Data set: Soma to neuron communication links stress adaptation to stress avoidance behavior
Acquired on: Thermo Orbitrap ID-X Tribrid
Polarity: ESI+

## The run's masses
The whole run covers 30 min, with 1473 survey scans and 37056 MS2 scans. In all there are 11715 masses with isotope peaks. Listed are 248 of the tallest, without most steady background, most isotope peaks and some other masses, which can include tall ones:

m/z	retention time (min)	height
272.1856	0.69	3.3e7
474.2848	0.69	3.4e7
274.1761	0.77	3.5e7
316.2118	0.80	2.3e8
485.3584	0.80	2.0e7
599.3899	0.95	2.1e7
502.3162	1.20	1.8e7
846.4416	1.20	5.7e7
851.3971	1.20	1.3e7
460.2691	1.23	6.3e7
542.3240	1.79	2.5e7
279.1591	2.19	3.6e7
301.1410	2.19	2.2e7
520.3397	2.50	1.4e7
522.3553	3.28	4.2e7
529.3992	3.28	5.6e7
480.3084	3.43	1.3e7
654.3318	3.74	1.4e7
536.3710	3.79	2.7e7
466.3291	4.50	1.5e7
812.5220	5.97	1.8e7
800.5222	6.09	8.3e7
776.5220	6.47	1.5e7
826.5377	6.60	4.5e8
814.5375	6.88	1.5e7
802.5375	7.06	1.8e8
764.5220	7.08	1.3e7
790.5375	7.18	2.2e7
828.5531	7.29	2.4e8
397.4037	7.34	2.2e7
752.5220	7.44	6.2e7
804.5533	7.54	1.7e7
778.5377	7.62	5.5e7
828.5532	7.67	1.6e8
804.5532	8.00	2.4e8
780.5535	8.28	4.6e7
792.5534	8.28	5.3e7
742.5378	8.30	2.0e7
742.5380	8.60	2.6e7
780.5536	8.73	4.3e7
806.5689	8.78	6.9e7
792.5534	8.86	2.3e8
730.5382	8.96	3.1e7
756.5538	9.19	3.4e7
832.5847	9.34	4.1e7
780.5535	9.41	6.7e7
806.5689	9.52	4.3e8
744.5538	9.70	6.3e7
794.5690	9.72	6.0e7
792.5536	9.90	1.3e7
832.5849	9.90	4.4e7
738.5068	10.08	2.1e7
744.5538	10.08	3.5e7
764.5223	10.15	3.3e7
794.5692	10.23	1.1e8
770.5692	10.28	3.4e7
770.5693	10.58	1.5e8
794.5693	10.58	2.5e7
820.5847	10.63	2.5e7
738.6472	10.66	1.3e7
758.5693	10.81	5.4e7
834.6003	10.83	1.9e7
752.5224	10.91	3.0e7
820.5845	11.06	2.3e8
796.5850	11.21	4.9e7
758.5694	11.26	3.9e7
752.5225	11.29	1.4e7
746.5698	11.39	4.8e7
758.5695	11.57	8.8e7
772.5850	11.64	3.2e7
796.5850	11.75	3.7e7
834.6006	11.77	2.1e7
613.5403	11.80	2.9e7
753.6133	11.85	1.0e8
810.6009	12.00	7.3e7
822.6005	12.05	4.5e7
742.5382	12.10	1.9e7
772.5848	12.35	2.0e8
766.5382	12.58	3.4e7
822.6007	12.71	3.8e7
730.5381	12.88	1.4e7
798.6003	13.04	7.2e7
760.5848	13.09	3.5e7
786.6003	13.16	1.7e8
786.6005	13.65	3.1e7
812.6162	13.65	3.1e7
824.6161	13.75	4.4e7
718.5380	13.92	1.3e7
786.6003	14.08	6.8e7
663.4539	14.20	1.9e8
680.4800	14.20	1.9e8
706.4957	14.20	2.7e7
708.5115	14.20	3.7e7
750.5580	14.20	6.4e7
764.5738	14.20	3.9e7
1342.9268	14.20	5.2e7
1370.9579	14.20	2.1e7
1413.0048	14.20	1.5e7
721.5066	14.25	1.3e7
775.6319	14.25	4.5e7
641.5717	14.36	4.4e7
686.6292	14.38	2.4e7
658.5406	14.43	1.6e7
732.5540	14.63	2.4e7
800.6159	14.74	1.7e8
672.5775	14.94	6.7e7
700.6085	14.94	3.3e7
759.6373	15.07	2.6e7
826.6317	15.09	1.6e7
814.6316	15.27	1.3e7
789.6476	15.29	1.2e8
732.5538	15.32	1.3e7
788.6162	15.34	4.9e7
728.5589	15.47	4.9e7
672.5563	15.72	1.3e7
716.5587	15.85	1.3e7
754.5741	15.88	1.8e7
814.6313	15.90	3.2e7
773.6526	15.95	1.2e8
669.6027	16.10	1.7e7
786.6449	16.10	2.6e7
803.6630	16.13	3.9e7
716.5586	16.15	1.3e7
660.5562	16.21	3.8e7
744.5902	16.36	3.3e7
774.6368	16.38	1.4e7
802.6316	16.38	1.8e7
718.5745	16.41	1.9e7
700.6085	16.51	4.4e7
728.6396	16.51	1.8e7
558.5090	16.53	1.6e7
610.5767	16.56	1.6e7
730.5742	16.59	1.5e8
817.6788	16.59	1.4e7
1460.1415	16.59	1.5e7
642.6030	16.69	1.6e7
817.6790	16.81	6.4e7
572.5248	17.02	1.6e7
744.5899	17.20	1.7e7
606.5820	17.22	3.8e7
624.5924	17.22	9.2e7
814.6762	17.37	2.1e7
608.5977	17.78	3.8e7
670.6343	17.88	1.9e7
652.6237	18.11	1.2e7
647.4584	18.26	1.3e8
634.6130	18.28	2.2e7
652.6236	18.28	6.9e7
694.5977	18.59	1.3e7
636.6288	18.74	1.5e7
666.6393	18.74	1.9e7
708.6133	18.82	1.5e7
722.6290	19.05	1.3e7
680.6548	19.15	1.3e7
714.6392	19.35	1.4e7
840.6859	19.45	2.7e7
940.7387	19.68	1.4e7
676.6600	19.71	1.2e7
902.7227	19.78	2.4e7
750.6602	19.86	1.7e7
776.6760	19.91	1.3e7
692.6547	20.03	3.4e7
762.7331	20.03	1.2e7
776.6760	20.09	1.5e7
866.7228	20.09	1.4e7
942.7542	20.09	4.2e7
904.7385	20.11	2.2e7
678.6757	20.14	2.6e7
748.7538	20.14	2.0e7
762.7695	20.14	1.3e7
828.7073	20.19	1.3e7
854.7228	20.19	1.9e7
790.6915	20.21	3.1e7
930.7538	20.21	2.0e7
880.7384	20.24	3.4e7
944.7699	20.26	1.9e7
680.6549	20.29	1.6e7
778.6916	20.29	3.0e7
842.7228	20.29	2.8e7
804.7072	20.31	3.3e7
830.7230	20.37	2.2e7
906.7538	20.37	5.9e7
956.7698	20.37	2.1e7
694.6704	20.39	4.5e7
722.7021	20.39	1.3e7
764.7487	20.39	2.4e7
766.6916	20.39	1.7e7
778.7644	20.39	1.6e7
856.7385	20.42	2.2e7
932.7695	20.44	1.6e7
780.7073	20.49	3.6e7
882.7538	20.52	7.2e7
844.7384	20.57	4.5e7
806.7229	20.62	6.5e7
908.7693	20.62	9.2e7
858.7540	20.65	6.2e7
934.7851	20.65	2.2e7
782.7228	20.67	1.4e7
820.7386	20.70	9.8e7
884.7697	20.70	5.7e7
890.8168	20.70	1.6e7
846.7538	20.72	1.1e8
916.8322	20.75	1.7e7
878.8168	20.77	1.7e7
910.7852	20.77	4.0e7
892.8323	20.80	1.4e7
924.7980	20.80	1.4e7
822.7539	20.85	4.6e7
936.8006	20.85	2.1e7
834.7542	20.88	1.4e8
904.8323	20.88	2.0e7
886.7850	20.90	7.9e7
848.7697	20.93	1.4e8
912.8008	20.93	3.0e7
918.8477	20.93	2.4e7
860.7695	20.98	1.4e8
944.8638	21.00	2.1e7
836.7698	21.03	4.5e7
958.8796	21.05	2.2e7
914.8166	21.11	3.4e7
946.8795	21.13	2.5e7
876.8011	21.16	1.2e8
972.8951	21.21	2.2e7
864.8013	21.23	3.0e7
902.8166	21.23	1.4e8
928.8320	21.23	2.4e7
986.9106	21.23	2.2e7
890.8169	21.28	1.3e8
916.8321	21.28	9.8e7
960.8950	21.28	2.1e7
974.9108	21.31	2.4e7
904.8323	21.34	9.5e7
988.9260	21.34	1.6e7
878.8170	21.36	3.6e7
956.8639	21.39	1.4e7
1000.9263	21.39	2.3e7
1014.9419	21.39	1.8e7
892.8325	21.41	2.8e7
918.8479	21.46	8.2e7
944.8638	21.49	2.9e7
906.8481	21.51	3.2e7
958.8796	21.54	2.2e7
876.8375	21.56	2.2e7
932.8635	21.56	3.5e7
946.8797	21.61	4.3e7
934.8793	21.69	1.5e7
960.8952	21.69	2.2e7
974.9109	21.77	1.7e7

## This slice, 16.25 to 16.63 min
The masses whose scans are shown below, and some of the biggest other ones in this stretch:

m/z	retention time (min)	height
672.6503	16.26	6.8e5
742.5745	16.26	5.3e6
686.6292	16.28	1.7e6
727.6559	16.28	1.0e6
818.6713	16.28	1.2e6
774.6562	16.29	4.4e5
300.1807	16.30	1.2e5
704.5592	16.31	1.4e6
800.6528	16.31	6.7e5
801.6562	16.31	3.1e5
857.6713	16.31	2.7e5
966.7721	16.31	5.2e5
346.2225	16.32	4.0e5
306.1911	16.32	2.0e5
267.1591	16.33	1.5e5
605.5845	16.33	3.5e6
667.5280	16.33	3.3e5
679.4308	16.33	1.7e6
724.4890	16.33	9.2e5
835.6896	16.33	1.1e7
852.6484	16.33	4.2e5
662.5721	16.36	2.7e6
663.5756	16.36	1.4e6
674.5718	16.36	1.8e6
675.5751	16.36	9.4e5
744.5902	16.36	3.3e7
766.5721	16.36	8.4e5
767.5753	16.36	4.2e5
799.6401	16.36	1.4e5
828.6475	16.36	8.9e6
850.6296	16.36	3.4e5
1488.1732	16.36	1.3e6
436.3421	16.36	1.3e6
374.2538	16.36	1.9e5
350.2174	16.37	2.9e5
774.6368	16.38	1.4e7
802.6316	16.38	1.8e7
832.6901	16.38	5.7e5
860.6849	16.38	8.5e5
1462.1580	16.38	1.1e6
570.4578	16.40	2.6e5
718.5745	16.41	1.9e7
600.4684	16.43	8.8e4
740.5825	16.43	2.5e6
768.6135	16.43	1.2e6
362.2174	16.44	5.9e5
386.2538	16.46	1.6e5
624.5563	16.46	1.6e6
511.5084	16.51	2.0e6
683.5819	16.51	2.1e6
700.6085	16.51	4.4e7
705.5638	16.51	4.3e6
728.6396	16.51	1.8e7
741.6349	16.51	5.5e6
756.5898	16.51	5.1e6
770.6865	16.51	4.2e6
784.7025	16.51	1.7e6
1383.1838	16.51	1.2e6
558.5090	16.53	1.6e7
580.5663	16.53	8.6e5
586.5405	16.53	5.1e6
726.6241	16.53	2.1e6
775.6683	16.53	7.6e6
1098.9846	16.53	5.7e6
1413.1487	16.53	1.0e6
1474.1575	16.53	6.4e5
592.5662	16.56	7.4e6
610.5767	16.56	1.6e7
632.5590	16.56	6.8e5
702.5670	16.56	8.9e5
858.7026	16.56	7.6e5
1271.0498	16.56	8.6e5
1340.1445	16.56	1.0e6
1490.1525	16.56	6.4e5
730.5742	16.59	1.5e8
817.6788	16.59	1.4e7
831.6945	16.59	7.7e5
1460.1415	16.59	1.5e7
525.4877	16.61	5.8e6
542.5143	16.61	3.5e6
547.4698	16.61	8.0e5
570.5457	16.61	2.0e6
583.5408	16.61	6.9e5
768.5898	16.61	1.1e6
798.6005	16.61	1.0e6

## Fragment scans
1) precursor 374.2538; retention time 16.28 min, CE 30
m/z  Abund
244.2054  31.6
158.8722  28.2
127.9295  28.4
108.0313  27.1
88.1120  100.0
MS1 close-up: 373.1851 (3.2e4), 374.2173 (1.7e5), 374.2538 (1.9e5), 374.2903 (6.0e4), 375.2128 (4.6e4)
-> Ion formula probably C19H36NO6+. A better scan would help confirm this. (p = 0.83) The spectrum may be mixed.
Annotated peaks:
  88.1120 C5H14N+
  244.2054 C17H26N+

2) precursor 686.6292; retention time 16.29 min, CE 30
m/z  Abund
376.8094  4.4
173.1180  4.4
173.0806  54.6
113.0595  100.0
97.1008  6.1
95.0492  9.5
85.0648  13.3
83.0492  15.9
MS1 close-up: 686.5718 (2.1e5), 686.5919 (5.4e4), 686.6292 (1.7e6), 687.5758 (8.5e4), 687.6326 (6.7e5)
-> Ion formula probably C41H84NO6+. A better scan would help confirm this. (p = 0.72).
Annotated peaks:
  83.0492 C5H7O+
  85.0648 C5H9O+
  95.0492 C6H7O+
  97.1008 C7H13+
  113.0595 C6H9O2+
  173.0806 C8H13O4+

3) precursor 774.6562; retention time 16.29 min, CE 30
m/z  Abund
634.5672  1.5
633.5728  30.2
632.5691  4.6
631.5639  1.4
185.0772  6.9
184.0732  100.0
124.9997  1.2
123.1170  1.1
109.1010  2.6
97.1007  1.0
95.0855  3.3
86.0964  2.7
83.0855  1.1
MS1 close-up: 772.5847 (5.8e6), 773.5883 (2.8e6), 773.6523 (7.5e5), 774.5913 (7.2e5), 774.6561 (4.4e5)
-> Lipid SM 39:1;O2 (C44H89N2O6P, [M+H]+); chains and positions are not fixed. What was isolated is the M+1 isotope of that ion. (p = 0.90) The spectrum may be mixed.

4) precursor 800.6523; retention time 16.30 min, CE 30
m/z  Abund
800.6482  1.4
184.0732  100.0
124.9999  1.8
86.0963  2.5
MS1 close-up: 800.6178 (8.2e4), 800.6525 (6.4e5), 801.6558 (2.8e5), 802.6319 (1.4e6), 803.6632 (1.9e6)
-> Probably PC O-38:2, C46H90NO7P, as [M+H]+. (p = 0.89).
Annotated peaks:
  184.0732 C5H15NO4P+
  800.6482 precursor

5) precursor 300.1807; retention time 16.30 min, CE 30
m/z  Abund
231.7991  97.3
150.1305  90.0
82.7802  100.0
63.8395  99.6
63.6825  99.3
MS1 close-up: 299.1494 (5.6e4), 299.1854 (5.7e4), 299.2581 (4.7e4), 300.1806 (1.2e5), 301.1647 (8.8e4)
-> Ion formula probably C15H26NO5+. A better scan would help confirm this. Much of the strong signal is not assigned to this ion.

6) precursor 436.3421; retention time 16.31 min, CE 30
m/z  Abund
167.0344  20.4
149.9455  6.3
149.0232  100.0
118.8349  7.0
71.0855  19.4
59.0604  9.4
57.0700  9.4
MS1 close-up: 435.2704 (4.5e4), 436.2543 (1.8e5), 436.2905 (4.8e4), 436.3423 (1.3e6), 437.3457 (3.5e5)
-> Ion C26H46NO4+, likely [M+NH4]+ of C26H42O4; structure open. (p = 0.92). Class: Benzene and substituted derivatives.
Annotated peaks:
  57.0700 C4H9+
  71.0855 C5H11+
  149.0232 C8H5O3+
  167.0344 C8H7O4+
Ranked candidates for C26H42O4 [M+NH4]+:
  Dinonyl phthalate, CCCCCCCCCOC(=O)c1ccccc1C(=O)OCCCCCCCCC: 11%
  Octyl decyl phthalate, CCCCCCCCCCOC(=O)c1ccccc1C(=O)OCCCCCCCC: 5%
  1-O-heptyl 2-O-undecyl benzene-1,2-dicarboxylate, CCCCCCCCCCCOC(=O)c1ccccc1C(=O)OCCCCCCC: 4%
  bis(2-ethylheptyl) benzene-1,2-dicarboxylate, CCCCCC(CC)COC(=O)c1ccccc1C(=O)OCC(CC)CCCCC: 3%
  other: 77%

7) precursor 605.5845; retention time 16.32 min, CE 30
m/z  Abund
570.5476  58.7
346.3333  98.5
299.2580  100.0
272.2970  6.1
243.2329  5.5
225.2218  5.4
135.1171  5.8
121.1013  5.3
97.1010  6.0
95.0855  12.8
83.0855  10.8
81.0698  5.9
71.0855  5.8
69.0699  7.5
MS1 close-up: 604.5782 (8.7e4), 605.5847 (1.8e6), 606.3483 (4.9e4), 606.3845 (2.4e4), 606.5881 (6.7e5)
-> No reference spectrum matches. No formula scored well. Mass differences fit H2O + NH3 to 570.5476. By mass alone: 135.1171 C10H15+, 121.1013 C9H13+, 97.1010 C7H13+, 95.0855 C7H11+, 83.0855 C6H11+, 81.0698 C6H9+, 71.0855 C5H11+, 69.0699 C5H9+.

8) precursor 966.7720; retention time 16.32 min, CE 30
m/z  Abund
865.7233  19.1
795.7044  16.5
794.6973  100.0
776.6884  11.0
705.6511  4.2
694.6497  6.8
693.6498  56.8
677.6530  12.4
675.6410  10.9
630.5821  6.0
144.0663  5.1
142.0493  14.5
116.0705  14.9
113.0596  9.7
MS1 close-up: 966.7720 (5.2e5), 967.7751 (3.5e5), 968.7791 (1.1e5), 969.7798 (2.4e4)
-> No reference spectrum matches. No formula scored well. By mass alone: 142.0493 C6H8NO3+, 116.0705 C5H10NO2+, 113.0596 C6H9O2+.

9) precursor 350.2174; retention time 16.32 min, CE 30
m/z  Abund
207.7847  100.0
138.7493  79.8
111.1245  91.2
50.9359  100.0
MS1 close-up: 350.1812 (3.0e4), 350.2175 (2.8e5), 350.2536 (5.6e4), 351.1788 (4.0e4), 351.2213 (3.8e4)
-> Ion formula probably C16H32NO7+. A better scan would help confirm this. Much of the strong signal is not assigned to this ion.

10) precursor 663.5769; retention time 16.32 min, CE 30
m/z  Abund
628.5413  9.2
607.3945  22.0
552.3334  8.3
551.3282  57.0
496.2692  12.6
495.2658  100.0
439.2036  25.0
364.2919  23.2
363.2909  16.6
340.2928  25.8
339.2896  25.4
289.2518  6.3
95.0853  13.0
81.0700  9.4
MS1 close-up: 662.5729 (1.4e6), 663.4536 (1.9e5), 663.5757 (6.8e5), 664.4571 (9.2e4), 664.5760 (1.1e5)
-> Composition C41H76NO5+; not identified further. What was isolated is the M+1 isotope of that ion.

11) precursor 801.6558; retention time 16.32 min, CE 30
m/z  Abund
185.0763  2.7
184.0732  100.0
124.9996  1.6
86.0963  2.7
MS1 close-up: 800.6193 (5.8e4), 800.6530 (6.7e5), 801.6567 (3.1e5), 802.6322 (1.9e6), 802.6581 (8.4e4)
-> Probably PC O-38:2, C46H90NO7P, as [M+H]+. What was isolated is the M+1 isotope of that ion. (p = 0.83)

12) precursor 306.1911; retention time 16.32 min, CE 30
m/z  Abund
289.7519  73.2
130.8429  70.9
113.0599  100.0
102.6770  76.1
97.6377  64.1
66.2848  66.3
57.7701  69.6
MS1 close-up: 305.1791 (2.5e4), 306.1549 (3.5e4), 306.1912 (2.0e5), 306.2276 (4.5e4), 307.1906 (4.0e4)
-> Ion formula probably C14H28NO6+. Much of the strong signal is not assigned to this ion.

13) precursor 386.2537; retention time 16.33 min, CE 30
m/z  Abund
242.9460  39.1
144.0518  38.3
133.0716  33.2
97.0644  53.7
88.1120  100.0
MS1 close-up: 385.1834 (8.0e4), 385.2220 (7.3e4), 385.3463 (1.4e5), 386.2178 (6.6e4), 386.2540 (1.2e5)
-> Ion formula probably C20H36NO6+. (p = 0.51) The spectrum may be mixed.
Annotated peaks:
  88.1120 C5H14N+
  97.0644 C6H9O+

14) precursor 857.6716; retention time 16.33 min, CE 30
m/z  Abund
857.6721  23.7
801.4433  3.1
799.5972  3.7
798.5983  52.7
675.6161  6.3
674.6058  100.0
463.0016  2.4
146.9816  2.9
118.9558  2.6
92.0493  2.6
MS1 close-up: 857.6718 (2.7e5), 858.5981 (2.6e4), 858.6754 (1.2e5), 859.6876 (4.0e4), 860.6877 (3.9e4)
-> Ion C46H95N2NaO8P+, likely [M+Na]+ of C46H95N2O8P; structure open. (p = 0.75).
Annotated peaks:
  798.5983 C43H86NNaO8P+ loss of C3H9N
  857.6721 precursor

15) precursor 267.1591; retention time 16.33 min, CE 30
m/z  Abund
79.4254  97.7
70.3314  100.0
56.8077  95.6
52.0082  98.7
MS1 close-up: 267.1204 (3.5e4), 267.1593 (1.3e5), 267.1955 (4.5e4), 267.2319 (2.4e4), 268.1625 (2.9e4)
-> Composition C15H23O4+; not identified further. A better scan would help confirm this. Much of the strong signal is not assigned to this ion.

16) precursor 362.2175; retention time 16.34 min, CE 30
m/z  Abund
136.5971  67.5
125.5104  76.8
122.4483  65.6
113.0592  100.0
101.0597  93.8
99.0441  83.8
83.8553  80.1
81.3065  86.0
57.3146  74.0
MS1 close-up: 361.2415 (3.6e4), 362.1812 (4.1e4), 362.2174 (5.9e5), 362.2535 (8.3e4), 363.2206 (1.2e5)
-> Ion formula probably C17H32NO7+. Much of the strong signal is not assigned to this ion.

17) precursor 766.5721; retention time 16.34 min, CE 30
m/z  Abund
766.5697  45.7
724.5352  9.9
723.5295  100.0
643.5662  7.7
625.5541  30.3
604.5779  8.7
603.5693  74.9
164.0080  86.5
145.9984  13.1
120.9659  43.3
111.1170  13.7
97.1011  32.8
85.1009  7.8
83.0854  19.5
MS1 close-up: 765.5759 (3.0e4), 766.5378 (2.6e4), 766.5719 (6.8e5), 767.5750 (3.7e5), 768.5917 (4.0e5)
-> Ion formula probably C42H82NNaO7P+. (p = 0.71). Class: Glycerophospholipids.
Annotated peaks:
  83.0854 C6H11+
  85.1009 C6H13+
  97.1011 C7H13+
  111.1170 C8H15+
  145.9984 C2H6NNaO3P+
  164.0080 C2H8NNaO4P+
  723.5295 C40H77NaO7P+ loss of C2H5N
  766.5697 precursor

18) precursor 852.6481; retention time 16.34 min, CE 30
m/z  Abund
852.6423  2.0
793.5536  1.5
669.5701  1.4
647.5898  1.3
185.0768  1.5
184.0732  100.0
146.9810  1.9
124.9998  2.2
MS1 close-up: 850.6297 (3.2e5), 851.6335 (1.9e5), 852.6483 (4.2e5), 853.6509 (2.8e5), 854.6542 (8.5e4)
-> Ion formula probably C49H91NO8P+. (p = 0.83).
Annotated peaks:
  184.0732 C5H15NO4P+
  852.6423 precursor

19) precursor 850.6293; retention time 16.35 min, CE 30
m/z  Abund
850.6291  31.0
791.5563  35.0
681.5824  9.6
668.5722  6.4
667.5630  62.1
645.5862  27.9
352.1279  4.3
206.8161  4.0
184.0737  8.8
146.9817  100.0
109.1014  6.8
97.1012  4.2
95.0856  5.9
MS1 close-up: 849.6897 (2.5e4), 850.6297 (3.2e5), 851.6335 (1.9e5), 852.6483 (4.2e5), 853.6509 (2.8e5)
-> Ion formula probably C47H90NNaO8P+.
Annotated peaks:
  95.0856 C7H11+
  97.1012 C7H13+
  109.1014 C8H13+
  146.9817 C2H5NaO4P+
  352.1279 C15H24NNaO5P+
  681.5824 C45H77O4+
  791.5563 C44H81NaO8P+ loss of C3H9N
  850.6291 precursor

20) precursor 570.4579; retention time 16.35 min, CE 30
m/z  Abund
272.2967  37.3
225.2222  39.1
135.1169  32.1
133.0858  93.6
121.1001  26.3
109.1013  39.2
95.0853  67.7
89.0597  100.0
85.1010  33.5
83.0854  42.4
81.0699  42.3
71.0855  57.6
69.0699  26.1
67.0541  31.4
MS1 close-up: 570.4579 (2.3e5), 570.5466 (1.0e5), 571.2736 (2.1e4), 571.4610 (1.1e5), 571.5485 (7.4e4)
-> Ion C29H64NO9+, likely [M+NH4]+ of C29H60O9; structure open. (p = 0.88). Class: Organooxygen compounds. A better scan would help confirm this.
Annotated peaks:
  67.0541 C5H7+
  69.0699 C5H9+
  71.0855 C5H11+
  81.0699 C6H9+
  83.0854 C6H11+
  85.1010 C6H13+
  89.0597 C4H9O2+
  95.0853 C7H11+
  109.1013 C8H13+
  121.1001 C9H13+
  133.0858 C6H13O3+
  135.1169 C10H15+
Ranked candidates for C29H60O9 [M+NH4]+:
  CCCCCCCCCCCCCOCCOCCOCCOCCOCCOCCOCCOCCO: 19%
  CCCCCCCCCCCC(C)OCCOCCOCCOCCOCCOCCOCCOCCO: 8%
  CCCCCCCCCCOCCOCCOCCOCCOCCOCCOCCOCCOC(C)C: 4%
  CC(C)CCCCCCCCCCOCCOCCOCCOCCOCCOCCOCCOCCO: 3%
  other: 66%

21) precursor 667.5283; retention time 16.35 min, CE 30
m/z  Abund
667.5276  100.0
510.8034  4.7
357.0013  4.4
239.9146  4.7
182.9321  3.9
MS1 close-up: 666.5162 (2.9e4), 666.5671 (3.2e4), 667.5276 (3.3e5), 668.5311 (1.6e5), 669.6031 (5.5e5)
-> Likely inorganic or metal-containing ion. (p = 0.65)

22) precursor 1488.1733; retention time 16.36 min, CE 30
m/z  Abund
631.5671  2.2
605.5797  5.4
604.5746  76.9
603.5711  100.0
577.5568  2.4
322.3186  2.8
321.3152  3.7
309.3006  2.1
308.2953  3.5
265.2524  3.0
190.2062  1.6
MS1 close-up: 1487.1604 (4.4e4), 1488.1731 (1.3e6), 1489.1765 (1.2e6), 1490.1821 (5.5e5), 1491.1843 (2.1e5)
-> Ion formula probably C84H165N2O14P2+. This ion alone may not settle the call. Much of the strong signal is not assigned to this ion.

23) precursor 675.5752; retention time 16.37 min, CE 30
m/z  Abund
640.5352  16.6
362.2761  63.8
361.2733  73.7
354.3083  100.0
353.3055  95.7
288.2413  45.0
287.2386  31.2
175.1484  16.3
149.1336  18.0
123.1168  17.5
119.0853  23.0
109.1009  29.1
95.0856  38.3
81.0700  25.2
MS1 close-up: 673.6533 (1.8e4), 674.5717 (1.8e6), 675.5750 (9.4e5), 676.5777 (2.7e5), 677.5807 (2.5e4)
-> Ion formula probably C42H76NO5+. What was isolated is the M+1 isotope of that ion. (p = 0.74)

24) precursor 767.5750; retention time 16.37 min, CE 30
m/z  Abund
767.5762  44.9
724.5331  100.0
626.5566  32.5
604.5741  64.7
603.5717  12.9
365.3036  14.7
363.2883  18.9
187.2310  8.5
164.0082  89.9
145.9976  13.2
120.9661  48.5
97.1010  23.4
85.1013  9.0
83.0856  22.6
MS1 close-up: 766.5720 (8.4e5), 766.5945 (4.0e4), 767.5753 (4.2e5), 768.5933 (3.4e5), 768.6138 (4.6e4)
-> Ion formula probably C42H82NNaO7P+. What was isolated is the M+1 isotope of that ion. (p = 0.70)

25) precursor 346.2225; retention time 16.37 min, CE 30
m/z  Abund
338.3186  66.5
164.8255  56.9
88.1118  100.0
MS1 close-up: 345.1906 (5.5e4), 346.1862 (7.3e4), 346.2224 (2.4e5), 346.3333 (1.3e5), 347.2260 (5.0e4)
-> Ion formula probably C17H32NO6+. A better scan would help confirm this. The spectrum may be mixed.

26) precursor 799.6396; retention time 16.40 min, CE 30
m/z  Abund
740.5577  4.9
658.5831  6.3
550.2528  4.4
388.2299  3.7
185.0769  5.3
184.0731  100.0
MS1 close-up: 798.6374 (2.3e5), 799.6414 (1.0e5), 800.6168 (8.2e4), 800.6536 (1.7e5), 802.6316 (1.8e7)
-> Lipid PC O-38:3 (C46H88NO7P, [M+H]+); chains and positions are not fixed. What was isolated is the M+1 isotope of that ion. (p = 0.93)

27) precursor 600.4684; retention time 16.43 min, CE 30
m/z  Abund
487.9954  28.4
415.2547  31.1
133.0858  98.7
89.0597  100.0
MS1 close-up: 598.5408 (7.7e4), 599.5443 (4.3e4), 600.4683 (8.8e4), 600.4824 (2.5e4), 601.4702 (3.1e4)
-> Polidocanol, CCCCCCCCCCCCOCCOCCOCCOCCOCCOCCOCCOCCOCCO or a close isomer (C30H62O10, [M+NH4]+). (p = 0.95). Class: Organooxygen compounds.
Annotated peaks:
  89.0597 C4H9O2+
  133.0858 C6H13O3+
Ranked candidates for C30H62O10 [M+NH4]+:
  Polidocanol, CCCCCCCCCCCCOCCOCCOCCOCCOCCOCCOCCOCCOCCO: 42%
  other: 58%

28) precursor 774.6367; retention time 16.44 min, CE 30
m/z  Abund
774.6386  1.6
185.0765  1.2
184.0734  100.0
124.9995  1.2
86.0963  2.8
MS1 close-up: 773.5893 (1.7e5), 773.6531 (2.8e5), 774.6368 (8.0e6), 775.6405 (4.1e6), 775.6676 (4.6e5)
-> Lipid PC O-36:1 (C44H88NO7P, [M+H]+); chains and positions are not fixed. (p = 0.99).
Annotated peaks:
  184.0734 C5H15NO4P+
  774.6386 precursor

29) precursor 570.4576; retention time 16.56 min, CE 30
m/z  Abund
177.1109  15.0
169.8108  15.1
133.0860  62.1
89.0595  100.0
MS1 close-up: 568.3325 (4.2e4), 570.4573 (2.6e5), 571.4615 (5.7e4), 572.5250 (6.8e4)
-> Ion C29H64NO9+, likely [M+NH4]+ of C29H60O9; structure open. (p = 0.94). Class: Organooxygen compounds.
Annotated peaks:
  89.0595 C4H9O2+
  133.0860 C6H13O3+
  177.1109 C8H17O4+
Ranked candidates for C29H60O9 [M+NH4]+:
  CCCCCCCCCCCC(C)OCCOCCOCCOCCOCCOCCOCCOCCO: 26%
  CCCCCCCCCCCCCOCCOCCOCCOCCOCCOCCOCCOCCO: 14%
  CCCCCCCCCCC(CC)OCCOCCOCCOCCOCCOCCOCCOCCO (in silico): 4%
  CCCCCCC(CCCCCC)OCCOCCOCCOCCOCCOCCOCCOCCO (in silico): 3%
  other: 53%

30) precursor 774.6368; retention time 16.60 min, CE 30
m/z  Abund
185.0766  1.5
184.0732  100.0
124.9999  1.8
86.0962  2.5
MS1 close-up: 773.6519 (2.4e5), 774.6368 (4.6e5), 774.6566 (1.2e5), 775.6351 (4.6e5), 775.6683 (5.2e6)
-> Ion C44H89NO7P+, likely [M+H]+ of C44H88NO7P; structure open. (p = 0.98). Class: Glycerophospholipids.
Annotated peaks:
  184.0732 C5H15NO4P+

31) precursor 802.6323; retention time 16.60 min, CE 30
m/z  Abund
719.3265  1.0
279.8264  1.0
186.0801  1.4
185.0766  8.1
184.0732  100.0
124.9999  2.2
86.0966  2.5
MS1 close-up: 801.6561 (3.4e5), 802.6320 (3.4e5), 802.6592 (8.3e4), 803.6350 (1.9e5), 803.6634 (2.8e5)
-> PC 37:1, C45H88NO8P, [M+H]+; phosphatidylcholine by its class-specific fragments.
Annotated peaks:
  184.0732 C5H15NO4P+

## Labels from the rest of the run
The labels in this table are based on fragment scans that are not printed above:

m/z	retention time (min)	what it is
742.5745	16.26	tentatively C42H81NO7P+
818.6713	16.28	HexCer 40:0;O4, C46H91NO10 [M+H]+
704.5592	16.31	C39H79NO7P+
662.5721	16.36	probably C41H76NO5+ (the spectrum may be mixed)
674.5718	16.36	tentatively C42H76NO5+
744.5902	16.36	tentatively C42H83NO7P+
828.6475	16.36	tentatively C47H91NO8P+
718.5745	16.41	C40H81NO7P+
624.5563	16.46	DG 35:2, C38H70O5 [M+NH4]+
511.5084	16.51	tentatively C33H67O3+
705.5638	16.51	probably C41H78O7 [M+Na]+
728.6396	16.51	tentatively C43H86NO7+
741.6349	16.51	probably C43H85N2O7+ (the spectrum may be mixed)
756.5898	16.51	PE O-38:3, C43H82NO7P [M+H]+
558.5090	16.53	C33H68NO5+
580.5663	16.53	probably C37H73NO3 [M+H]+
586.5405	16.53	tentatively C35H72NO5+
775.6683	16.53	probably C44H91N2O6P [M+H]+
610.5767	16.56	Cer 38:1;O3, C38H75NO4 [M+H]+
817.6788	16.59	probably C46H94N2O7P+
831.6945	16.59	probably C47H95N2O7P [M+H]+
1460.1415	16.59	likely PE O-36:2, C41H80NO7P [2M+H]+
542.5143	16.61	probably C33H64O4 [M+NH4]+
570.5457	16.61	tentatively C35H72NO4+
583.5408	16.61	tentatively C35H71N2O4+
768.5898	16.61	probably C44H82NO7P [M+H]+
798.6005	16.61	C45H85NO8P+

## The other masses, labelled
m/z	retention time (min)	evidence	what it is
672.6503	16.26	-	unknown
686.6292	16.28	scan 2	tentatively C41H84NO6+
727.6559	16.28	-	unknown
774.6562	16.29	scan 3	perhaps an isotope peak of C44H90N2O6P+
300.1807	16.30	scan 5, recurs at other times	tentatively C15H26NO5+ (the spectrum may be mixed) (perhaps background, or a peak's tail)
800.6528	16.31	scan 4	likely PC O-38:2, C46H90NO7P [M+H]+
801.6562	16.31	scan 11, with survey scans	probably an isotope peak of 800.6528
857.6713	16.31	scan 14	probably C46H95N2O8P [M+Na]+
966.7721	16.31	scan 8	unknown
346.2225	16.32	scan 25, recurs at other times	tentatively C17H32NO6+ (the spectrum may be mixed) (perhaps background, or a peak's tail)
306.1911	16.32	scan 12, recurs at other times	tentatively C14H28NO6+ (the spectrum may be mixed) (perhaps background, or a peak's tail)
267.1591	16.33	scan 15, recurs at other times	probably C15H23O4+ (the spectrum may be mixed) (perhaps background, or a peak's tail)
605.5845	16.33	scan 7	unknown
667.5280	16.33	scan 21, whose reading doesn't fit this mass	unknown
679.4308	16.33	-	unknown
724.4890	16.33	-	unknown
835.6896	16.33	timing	probably [M+H]+ of the molecule that gives 857.6713 (C46H95N2O8P)
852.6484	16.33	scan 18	tentatively C49H91NO8P+
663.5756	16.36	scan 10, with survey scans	probably an isotope peak of 662.5721
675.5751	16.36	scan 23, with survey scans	probably an isotope peak of 674.5718
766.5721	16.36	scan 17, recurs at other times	tentatively C42H82NNaO7P+ (perhaps background, or a peak's tail)
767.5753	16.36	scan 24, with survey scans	probably an isotope peak of 766.5721
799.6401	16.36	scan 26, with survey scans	probably an isotope peak of 798.6370
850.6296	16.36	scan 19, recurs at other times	tentatively C47H90NNaO8P+ (perhaps background, or a peak's tail)
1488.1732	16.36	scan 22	tentatively C84H165N2O14P2+ (the spectrum may be mixed)
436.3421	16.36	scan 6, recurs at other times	probably C26H42O4 [M+NH4]+ (perhaps background, or a peak's tail)
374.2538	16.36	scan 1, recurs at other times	tentatively C19H36NO6+ (the spectrum may be mixed) (perhaps background, or a peak's tail)
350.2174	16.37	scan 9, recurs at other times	tentatively C16H32NO7+ (the spectrum may be mixed) (perhaps background, or a peak's tail)
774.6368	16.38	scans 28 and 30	PC O-36:1, C44H88NO7P [M+H]+
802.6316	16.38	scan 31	PC 37:1, C45H88NO8P [M+H]+
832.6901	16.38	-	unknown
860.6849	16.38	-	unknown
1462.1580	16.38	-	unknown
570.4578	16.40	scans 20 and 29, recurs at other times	probably C29H60O9 [M+NH4]+ (perhaps background, or a peak's tail)
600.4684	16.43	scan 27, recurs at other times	Polidocanol or an isomer, C30H62O10 [M+NH4]+, usually a lab contaminant (perhaps background, or a peak's tail)
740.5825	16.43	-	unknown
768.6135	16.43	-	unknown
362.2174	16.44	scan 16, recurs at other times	tentatively C17H32NO7+ (the spectrum may be mixed) (perhaps background, or a peak's tail)
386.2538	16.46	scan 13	tentatively C20H36NO6+ (the spectrum may be mixed)
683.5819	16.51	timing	probably [M+H]+ of the molecule that gives 705.5638 (C41H78O7)
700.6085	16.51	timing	probably [M+NH4]+ of the molecule that gives 705.5638 (C41H78O7)
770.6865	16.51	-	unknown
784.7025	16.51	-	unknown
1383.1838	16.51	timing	probably [2M+NH4]+ of the molecule that gives 705.5638 (C41H78O7)
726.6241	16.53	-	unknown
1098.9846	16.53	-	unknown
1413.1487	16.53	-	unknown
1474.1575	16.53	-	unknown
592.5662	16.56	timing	probably [M+H-H2O]+ of the molecule that gives 610.5767 (Cer 38:1;O3)
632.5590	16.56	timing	probably [M+Na]+ of the molecule that gives 610.5767 (Cer 38:1;O3)
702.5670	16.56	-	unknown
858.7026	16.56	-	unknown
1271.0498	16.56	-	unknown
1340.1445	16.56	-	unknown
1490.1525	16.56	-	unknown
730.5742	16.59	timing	probably [M+H]+ of the molecule that gives 1460.1415 (likely PE O-36:2)
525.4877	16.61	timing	probably [M+H]+ of the molecule that gives 542.5143 (C33H64O4)
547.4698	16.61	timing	probably [M+Na]+ of the molecule that gives 542.5143 (C33H64O4)

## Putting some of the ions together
- At 16.31 min, 2 masses probably come from one molecule, C46H95N2O8P: 857.6713 [M+Na]+ and 835.6896 [M+H]+.
- At 16.51 min, 4 masses probably come from one molecule, C41H78O7: 705.5638 [M+Na]+, 683.5819 [M+H]+, 700.6085 [M+NH4]+ and 1383.1838 [2M+NH4]+.
- At 16.56 min, 3 masses probably come from one molecule, Cer 38:1;O3 (C38H75NO4): 610.5767 [M+H]+, 632.5590 [M+Na]+ and 592.5662 [M+H-H2O]+.
- At 16.59 min, 2 masses probably come from one molecule, likely PE O-36:2 (C41H80NO7P): 1460.1415 [2M+H]+ and 730.5742 [M+H]+.
- At 16.61 min, 3 masses probably come from one molecule, C33H64O4: 542.5143 [M+NH4]+, 525.4877 [M+H]+ and 547.4698 [M+Na]+.